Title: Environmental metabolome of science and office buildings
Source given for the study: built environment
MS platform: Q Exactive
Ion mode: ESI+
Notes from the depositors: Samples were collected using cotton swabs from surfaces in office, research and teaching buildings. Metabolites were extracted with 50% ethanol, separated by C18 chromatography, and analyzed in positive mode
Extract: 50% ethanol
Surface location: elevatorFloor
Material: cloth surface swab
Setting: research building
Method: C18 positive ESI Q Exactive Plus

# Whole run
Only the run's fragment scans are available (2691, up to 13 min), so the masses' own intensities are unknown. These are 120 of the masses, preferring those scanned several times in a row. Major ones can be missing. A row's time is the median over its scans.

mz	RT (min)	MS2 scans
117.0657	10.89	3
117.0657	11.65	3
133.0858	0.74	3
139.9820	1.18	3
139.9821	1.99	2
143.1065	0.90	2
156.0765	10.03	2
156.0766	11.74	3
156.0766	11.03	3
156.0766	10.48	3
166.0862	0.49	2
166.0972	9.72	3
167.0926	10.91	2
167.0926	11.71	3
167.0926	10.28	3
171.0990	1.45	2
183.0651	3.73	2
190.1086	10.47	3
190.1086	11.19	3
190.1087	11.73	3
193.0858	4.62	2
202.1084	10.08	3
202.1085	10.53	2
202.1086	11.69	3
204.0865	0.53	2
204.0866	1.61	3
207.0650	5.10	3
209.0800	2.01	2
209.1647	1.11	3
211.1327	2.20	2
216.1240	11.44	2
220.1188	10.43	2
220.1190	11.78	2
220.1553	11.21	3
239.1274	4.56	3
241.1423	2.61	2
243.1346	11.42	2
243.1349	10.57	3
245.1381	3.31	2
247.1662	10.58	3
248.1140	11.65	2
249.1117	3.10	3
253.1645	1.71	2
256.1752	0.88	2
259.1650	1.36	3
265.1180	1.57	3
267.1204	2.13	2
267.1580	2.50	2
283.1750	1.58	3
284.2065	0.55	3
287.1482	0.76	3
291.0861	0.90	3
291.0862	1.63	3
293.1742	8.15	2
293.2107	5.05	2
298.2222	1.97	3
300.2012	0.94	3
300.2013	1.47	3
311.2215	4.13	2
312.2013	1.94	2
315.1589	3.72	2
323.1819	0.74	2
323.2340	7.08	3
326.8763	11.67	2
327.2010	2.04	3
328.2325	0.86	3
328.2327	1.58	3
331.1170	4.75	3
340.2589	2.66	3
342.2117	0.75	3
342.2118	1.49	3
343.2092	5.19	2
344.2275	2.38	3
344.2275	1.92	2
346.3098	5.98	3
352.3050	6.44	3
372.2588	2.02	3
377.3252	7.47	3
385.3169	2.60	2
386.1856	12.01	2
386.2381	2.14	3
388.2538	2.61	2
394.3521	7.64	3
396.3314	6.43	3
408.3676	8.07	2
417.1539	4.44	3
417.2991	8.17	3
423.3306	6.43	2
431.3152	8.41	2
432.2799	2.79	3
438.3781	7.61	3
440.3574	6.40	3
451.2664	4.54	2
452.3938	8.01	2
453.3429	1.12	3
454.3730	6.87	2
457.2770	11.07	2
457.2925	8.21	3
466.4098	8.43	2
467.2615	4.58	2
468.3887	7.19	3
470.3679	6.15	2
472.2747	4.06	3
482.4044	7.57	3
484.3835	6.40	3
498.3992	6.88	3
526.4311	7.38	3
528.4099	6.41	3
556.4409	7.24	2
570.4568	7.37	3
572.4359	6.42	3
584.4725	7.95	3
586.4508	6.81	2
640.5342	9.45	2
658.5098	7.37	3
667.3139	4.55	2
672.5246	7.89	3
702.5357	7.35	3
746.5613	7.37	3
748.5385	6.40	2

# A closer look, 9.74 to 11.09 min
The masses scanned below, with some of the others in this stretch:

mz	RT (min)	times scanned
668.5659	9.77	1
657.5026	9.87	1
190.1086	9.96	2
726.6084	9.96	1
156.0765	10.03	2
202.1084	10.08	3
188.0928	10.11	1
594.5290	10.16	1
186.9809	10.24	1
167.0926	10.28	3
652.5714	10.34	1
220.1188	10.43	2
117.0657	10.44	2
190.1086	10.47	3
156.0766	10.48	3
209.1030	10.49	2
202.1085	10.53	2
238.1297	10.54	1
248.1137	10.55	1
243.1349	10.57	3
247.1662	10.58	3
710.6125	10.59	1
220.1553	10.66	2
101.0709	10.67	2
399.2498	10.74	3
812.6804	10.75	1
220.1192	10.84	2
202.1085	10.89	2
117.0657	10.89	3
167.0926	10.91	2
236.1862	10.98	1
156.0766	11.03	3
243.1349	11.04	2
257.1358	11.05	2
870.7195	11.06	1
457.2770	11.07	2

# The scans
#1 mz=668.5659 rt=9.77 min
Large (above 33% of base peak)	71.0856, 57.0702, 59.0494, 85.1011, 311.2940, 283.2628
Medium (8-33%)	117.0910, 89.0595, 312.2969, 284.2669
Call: C36H78NO9+; most likely C36H74O9 as [M+NH4]+. No structure assigned. Class: Organooxygen compounds.
Possible structures for C36H74O9 [M+NH4]+ (probability):
- CCCCCCCCCCCCOCC(C)OCC(C)OCC(C)OCC(C)OCC(C)OCC(C)OCC(C)OCC(C)O (in silico): 13%
- CCCCCCCCCCCCOC(C)COC(C)COC(C)COC(C)COC(C)COC(C)COC(C)COC(C)CO: 13%
- CCCCCCCCCCCCCCOCC(C)OCC(C)OCC(C)OCC(C)OCC(C)OCC(C)OCCOCCO: 4%
- something else: 70%

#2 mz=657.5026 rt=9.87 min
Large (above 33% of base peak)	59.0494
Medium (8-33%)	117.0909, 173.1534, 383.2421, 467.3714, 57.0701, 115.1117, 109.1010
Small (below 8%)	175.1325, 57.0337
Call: Fragments with one fitting formula: 173.1534 C10H21O2+, 117.0909 C6H13O2+, 115.1117 C7H15O+, 59.0494 C3H7O+, 57.0701 C4H9+. Ranked ion formulas (unconfirmed): C36H69N2O8+, score 0.16.

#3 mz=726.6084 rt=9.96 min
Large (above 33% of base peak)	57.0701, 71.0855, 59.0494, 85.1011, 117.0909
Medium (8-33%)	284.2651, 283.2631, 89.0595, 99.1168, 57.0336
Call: C39H84NO10+; most likely C39H80O10 as [M+NH4]+. No structure assigned. Class: Organooxygen compounds.
Possible structures for C39H80O10 [M+NH4]+ (probability):
- CCCCCCCCCCCCOCC(C)OCC(C)OCC(C)OCC(C)OCC(C)OCC(C)OCC(C)OCC(C)OCC(C)O (in silico): 13%
- CCCCCCCCCCCCOC(C)COC(C)COC(C)COC(C)COC(C)COC(C)COC(C)COC(C)COC(C)CO: 10%
- something else: 77%

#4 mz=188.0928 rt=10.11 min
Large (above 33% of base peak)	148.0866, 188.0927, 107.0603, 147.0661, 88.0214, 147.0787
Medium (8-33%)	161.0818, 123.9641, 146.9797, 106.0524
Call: Precursor loses HCN to 161.0818. Fragments: 148.0866 C8H10N3+, 147.0661 C7H7N4+, 107.0603 C6H7N2+. Tentative composition C9H10N5+.

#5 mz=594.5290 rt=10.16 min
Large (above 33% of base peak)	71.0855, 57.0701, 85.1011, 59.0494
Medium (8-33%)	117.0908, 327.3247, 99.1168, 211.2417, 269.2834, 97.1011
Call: Fragment formulas: 85.1011 C6H13+, 71.0855 C5H11+, 57.0701 C4H9+. C33H72NO7+; most likely C33H68O7 as [M+NH4]+. No structure assigned. Class: Organooxygen compounds.
Possible structures for C33H68O7 [M+NH4]+ (probability):
- CCCCCCCCCCCCCCCOCC(C)OCC(C)OCC(C)OCC(C)OCC(C)OCC(C)O (in silico): 18%
- something else: 82%

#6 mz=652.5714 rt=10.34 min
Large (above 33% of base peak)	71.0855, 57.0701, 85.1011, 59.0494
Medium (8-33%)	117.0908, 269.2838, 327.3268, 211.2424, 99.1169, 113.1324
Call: Peaks explained: 71.0855 C5H11+, 57.0701 C4H9+. C36H78NO8+; most likely C36H74O8 as [M+NH4]+. No structure assigned. Class: Organooxygen compounds.

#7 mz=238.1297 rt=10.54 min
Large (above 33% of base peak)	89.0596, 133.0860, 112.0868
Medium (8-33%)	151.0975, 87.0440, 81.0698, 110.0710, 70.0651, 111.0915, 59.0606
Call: Ion formula C10H16N5O2+; adduct and structure open. Another ion of the same compound would help confirm this.

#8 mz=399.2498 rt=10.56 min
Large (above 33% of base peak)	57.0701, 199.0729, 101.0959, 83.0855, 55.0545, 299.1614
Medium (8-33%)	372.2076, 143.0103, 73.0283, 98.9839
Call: Ion formula C18H40O7P+; adduct and structure open. Class: Organic phosphoric acids and derivatives.

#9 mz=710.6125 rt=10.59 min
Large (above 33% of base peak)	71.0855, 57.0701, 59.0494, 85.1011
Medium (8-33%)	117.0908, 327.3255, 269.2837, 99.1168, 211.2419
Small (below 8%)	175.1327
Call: Tentative composition C39H84NO9+.

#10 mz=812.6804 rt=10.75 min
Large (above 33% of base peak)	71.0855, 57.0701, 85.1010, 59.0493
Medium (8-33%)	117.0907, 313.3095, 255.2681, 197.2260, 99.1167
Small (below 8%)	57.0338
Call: Fragments with one fitting formula: 117.0907 C6H13O2+, 85.1010 C6H13+, 71.0855 C5H11+, 59.0493 C3H7O+, 57.0701 C4H9+.

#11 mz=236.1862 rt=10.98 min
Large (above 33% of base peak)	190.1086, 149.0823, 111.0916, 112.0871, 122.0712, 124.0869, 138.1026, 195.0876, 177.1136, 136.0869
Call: Precursor loses C3H9N to 177.1136. Fragments with one fitting formula: 149.0823 C7H9N4+, 124.0869 C6H10N3+, 122.0712 C6H8N3+, 112.0871 C5H10N3+, 111.0916 C6H11N2+.

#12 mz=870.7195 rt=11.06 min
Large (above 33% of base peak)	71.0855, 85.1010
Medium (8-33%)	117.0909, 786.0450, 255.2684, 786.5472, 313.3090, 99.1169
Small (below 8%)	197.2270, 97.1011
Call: Fragments with one fitting formula: 117.0909 C6H13O2+, 99.1169 C7H15+, 97.1011 C7H13+, 85.1010 C6H13+, 71.0855 C5H11+.

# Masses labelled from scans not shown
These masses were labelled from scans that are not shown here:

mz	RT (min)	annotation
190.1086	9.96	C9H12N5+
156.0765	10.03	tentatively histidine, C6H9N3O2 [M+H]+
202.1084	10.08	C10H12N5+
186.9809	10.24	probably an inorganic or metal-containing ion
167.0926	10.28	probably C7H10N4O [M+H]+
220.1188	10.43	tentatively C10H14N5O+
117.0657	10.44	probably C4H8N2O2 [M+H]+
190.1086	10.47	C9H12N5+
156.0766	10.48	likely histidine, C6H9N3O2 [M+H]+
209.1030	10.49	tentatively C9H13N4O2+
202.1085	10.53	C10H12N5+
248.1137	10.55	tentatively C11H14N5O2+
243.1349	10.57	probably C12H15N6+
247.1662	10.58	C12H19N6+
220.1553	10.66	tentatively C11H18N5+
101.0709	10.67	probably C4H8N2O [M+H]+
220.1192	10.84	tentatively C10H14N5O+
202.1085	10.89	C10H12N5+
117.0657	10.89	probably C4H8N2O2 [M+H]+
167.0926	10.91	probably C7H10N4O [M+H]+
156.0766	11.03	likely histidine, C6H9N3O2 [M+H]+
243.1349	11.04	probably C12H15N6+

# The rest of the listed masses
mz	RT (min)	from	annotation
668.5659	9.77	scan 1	probably C36H74O9 [M+NH4]+
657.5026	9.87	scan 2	not assigned
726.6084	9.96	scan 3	probably C39H80O10 [M+NH4]+
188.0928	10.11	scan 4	tentatively C9H10N5+
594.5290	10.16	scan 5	probably C33H68O7 [M+NH4]+
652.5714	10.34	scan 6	probably C36H74O8 [M+NH4]+
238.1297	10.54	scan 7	probably C10H16N5O2+
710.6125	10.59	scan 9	tentatively C39H84NO9+
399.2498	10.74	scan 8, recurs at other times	C18H40O7P+ (perhaps background, or a peak's tail)
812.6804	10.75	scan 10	not assigned
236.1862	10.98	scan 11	not assigned
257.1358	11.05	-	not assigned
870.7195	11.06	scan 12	not assigned
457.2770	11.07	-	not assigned